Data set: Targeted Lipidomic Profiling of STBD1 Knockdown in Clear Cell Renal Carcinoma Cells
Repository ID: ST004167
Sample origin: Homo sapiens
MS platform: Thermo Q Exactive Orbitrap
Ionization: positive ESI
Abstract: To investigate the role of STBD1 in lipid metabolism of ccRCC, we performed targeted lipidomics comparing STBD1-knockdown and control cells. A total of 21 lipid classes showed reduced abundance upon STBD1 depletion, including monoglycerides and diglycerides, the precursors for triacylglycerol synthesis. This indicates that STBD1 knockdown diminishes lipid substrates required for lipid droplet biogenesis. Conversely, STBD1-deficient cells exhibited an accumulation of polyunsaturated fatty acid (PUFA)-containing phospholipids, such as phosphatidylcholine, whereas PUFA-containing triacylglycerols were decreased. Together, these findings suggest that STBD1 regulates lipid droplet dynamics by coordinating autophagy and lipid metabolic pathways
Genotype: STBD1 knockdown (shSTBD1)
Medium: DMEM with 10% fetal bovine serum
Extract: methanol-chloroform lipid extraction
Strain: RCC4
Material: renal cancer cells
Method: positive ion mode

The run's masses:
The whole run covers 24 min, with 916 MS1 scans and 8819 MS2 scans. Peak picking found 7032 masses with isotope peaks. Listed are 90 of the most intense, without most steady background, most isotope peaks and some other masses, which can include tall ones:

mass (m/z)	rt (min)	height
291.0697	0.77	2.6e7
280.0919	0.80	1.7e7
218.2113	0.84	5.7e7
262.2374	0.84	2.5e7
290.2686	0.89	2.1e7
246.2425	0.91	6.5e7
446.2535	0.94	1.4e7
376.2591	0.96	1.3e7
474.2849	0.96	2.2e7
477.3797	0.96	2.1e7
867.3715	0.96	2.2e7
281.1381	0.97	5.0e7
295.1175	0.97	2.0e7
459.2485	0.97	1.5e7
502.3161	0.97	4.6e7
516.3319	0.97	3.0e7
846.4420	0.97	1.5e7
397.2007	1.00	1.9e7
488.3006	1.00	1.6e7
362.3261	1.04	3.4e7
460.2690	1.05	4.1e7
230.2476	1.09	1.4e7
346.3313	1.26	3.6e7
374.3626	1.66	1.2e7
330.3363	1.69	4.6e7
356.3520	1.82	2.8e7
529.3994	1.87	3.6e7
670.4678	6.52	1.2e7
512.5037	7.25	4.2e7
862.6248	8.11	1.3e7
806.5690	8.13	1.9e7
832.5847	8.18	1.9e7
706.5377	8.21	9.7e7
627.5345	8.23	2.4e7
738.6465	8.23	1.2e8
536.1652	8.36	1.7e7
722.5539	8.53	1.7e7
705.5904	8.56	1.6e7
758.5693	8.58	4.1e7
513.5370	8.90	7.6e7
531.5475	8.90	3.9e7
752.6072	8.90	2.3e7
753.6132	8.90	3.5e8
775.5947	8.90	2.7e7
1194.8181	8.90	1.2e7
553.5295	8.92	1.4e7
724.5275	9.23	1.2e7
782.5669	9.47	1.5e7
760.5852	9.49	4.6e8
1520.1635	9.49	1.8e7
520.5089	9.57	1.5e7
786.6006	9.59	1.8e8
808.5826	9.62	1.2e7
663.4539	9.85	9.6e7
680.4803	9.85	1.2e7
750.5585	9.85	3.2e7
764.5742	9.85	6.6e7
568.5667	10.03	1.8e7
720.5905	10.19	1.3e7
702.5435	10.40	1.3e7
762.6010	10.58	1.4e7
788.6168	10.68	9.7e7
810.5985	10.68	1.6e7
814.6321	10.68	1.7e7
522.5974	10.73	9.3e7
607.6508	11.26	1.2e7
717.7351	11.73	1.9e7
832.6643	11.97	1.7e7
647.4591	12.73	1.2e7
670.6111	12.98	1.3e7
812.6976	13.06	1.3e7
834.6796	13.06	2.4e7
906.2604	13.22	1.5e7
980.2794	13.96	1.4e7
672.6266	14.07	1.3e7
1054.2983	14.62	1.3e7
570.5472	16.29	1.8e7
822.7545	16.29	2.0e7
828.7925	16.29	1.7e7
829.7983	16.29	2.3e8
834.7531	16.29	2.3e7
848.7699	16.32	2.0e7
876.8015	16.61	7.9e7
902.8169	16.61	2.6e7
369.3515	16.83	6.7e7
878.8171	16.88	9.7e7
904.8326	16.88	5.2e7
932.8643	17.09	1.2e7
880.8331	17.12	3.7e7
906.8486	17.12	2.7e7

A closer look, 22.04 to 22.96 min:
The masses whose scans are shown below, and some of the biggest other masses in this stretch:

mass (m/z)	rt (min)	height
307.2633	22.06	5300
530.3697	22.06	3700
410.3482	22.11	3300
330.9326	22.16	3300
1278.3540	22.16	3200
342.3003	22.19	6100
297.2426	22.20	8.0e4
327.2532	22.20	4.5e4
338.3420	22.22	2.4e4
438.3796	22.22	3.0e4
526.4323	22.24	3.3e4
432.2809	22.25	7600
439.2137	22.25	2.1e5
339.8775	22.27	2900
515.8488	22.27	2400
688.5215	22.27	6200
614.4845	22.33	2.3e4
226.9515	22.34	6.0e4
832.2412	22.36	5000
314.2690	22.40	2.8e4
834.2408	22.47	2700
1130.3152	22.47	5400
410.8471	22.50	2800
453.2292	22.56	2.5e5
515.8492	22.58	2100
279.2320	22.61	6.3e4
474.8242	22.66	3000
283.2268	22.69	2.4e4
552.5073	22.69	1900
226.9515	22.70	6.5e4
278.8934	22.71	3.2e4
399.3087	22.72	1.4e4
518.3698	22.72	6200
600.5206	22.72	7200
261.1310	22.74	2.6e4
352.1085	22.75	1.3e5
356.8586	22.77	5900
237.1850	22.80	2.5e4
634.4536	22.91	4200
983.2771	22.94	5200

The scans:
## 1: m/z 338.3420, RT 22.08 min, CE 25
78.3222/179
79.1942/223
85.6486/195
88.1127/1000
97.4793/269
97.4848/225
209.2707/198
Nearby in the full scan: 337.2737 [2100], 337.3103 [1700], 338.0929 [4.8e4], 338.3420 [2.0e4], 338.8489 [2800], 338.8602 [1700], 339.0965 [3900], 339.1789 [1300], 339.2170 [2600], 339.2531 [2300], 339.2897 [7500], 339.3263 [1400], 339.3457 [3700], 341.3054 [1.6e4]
The ion is C22H44NO+. This scan alone may not settle the call. The spectrum may be mixed.

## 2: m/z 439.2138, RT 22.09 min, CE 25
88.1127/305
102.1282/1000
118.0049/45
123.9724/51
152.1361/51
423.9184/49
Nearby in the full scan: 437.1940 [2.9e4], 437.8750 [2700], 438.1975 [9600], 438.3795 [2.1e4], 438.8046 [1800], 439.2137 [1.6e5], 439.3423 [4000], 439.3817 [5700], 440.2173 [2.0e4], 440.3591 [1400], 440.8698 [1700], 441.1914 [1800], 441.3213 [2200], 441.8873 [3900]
By mass alone: 102.1282 C6H16N+, 88.1127 C5H14N+.

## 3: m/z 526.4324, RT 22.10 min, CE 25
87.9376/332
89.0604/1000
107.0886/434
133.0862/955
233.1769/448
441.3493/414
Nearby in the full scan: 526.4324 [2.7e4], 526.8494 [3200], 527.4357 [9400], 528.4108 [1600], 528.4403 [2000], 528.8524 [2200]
Ion C27H60NO8+, likely [M+NH4]+ of C27H56O8; structure open. This scan alone may not settle the call. (p = 0.92).
Peak assignments:
  233.1769 C12H25O4+
Candidates for C27H56O8 [M+NH4]+, with the chance of each:
  17% CCCCCCCCCCCCCOCCOCCOCCOCCOCCOCCOCCO
  9% CCCCCCCCCCCC(C)OCCOCCOCCOCCOCCOCCOCCO (in silico)
  74% not listed

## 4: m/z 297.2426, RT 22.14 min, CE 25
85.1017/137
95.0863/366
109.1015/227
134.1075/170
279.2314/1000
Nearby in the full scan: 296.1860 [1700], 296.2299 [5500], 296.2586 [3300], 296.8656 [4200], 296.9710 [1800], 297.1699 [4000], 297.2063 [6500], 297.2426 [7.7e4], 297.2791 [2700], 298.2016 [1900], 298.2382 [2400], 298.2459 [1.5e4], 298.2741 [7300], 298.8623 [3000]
Ion C18H33O3+, likely [M+H]+ of C18H32O3; structure open.

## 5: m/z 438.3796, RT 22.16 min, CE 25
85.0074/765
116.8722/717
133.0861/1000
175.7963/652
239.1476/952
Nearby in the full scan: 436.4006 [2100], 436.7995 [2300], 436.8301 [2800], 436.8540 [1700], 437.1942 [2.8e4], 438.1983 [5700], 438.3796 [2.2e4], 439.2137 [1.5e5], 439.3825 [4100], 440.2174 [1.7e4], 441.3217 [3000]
Tentative composition C23H52NO6+. This scan alone may not settle the call.

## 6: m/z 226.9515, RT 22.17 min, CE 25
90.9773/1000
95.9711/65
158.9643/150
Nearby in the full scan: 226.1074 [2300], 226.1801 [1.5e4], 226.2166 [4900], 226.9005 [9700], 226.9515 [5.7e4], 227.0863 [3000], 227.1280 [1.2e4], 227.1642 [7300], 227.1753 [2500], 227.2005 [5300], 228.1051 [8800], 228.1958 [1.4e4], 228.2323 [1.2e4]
Reads as salt cluster ion. This scan alone may not settle the call. (p = 0.95)

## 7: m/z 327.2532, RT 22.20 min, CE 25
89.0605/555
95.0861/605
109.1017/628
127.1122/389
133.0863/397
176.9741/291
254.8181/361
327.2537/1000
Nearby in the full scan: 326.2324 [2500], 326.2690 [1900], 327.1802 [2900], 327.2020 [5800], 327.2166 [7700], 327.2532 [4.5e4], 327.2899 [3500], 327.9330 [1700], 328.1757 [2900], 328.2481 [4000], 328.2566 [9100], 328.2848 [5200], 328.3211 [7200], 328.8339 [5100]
The ion is C19H35O4+. (p = 1.00).
Peak assignments:
  95.0861 C7H11+
  109.1017 C8H13+
  127.1122 C8H15O+
  327.2537 C19H35O4+ (precursor)

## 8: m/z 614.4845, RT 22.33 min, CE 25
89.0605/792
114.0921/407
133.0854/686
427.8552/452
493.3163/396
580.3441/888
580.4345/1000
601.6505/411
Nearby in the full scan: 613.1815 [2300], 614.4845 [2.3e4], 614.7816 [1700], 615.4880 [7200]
Tentative composition C31H68NO10+. Much of the strong signal is not assigned to this ion.

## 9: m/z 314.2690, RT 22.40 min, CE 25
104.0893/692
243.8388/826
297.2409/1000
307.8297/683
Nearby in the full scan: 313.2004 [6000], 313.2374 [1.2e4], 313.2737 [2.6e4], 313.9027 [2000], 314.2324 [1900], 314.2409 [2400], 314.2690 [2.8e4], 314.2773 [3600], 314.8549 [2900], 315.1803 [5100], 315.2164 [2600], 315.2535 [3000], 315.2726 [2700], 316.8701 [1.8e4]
Tentative composition C18H36NO3+. This ion alone may not settle the call. Much of the strong signal is not assigned to this ion.

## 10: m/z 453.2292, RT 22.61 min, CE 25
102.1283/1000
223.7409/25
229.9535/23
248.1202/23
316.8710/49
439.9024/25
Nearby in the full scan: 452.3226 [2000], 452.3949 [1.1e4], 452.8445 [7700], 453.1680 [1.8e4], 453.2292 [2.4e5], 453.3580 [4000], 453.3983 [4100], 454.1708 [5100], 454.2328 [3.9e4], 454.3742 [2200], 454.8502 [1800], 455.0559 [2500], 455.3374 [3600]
By mass alone: 102.1283 C6H16N+. Formula candidates: C28H29N4O2+ 0.11.

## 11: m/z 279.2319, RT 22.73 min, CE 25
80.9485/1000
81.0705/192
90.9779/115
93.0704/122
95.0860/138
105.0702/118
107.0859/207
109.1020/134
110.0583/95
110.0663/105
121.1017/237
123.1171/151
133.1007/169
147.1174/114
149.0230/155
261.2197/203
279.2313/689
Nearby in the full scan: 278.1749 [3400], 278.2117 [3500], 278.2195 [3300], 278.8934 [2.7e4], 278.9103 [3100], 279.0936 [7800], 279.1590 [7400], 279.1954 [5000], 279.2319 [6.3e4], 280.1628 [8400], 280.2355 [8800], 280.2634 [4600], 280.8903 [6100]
By mass alone: 147.1174 C11H15+, 123.1171 C9H15+, 121.1017 C9H13+, 109.1020 C8H13+, 107.0859 C8H11+, 105.0702 C8H9+, 95.0860 C7H11+, 93.0704 C7H9+, 81.0705 C6H9+.

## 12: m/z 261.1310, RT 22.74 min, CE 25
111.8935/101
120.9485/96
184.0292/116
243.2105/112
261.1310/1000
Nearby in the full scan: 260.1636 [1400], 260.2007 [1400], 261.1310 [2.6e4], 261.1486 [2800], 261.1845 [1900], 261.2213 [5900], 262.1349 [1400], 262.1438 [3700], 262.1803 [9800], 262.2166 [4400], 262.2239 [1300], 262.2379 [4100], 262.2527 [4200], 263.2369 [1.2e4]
The ion is C10H22NaO6+. This ion alone may not settle the call.

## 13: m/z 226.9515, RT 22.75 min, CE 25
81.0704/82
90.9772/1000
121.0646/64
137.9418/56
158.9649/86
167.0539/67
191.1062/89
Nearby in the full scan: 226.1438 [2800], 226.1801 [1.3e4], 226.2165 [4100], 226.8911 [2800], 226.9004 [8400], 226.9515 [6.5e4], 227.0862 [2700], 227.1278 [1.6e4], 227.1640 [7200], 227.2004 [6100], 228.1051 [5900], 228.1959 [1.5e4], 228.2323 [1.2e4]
Reads as salt cluster ion. (p = 0.97)

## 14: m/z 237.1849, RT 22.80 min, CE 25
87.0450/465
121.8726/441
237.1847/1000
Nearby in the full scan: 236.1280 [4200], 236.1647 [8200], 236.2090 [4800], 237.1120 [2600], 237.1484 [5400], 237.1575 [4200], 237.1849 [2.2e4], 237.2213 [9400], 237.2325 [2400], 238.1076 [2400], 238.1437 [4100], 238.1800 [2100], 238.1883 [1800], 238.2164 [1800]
The ion is C15H25O2+. This scan alone may not settle the call. (p = 0.95) The spectrum may be mixed.
Peak assignments:
  87.0450 C4H7O2+
  237.1847 C15H25O2+ (precursor)
Candidates for C15H24O2 [M+H]+, with the chance of each:
  10% 3-Hydroxybisabola-1,10-dien-9-one, CC(C)=CC(=O)CC(C)C1C=CC(C)(O)CC1
  4% CC(C)=CC(=O)CC12CC(CC(O)C1C)C2C
  86% not listed

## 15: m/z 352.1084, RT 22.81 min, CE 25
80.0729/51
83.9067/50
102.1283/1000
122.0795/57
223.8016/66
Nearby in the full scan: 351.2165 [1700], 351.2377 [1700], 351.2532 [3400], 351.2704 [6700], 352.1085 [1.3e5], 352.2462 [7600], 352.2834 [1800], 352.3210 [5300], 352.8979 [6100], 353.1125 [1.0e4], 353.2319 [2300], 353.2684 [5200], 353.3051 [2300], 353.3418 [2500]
By mass alone: 102.1283 C6H16N+. Formula candidates: C9H22NO13+ 0.45.

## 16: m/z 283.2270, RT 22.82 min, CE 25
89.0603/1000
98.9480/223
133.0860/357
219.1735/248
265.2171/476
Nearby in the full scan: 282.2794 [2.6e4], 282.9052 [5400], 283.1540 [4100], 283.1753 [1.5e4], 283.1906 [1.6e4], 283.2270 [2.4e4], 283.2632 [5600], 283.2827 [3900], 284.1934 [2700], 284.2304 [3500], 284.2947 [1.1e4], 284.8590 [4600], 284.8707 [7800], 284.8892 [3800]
Tentative composition C17H31O3+. (p = 0.88) The spectrum may be mixed.
Peak assignments:
  265.2171 C17H29O2+ (H2O lost)

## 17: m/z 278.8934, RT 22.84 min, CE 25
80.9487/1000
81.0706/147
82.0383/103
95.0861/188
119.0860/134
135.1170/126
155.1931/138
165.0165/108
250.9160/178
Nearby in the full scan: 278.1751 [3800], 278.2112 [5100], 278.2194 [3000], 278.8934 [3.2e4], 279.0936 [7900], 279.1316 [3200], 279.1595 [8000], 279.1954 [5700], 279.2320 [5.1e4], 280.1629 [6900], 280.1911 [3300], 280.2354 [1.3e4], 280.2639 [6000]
Reads as inorganic or metal-containing ion. This scan alone may not settle the call. (p = 0.78) The spectrum may be mixed.

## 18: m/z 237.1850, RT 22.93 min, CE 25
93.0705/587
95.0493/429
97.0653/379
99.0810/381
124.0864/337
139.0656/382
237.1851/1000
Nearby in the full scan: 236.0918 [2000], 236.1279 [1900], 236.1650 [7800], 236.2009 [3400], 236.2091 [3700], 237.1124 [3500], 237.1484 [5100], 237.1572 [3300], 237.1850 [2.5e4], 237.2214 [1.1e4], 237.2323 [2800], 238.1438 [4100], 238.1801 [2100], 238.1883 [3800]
The ion is C15H25O2+. (p = 0.98).
Peak assignments:
  93.0705 C7H9+
  95.0493 C6H7O+
  97.0653 C6H9O+
  99.0810 C6H11O+
  237.1851 C15H25O2+ (precursor)
Candidates for C15H24O2 [M+H]+, with the chance of each:
  9% Hernandulcin, CC(C)=CCCC(C)(O)C1CCC(C)=CC1=O
  4% 3-cyclohexa-1,5-dien-1-ylpropyl 4-methylpentanoate, CC(C)CCC(=O)OCCCC1=CCCC=C1
  87% not listed

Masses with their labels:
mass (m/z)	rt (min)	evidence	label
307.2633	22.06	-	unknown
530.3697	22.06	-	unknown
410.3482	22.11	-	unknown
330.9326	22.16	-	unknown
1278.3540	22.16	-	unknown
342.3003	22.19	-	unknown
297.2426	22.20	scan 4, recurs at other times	probably C18H32O3 [M+H]+ (perhaps background, or a peak's tail)
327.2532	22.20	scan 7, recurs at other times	C19H35O4+ (perhaps background, or a peak's tail)
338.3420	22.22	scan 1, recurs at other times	probably C22H44NO+ (the spectrum may be mixed) (perhaps background, or a peak's tail)
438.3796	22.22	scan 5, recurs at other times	tentatively C23H52NO6+ (perhaps background, or a peak's tail)
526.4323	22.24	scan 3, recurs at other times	probably C27H56O8 [M+NH4]+ (perhaps background, or a peak's tail)
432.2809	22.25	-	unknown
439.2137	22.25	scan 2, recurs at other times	unknown (perhaps background, or a peak's tail)
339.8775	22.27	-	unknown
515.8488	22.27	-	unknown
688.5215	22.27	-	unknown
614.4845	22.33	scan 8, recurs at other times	tentatively C31H68NO10+ (the spectrum may be mixed) (perhaps background, or a peak's tail)
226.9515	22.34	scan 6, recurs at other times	probably a salt cluster ion (perhaps background, or a peak's tail)
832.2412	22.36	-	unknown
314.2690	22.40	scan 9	tentatively C18H36NO3+ (the spectrum may be mixed)
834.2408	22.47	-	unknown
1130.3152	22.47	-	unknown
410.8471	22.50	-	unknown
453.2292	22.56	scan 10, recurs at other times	unknown (perhaps background, or a peak's tail)
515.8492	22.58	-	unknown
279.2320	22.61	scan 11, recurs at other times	unknown (perhaps background, or a peak's tail)
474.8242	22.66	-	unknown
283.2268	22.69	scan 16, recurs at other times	tentatively C17H31O3+ (the spectrum may be mixed) (perhaps background, or a peak's tail)
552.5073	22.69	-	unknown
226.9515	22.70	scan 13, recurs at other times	probably a salt cluster ion (perhaps background, or a peak's tail)
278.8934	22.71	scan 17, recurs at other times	probably an inorganic or metal-containing ion (perhaps background, or a peak's tail)
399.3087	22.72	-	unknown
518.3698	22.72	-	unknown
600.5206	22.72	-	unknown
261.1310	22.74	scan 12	probably C10H22NaO6+
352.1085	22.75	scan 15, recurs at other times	unknown (perhaps background, or a peak's tail)
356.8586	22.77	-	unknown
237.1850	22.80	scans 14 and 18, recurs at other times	probably C15H25O2+ (the spectrum may be mixed) (perhaps background, or a peak's tail)
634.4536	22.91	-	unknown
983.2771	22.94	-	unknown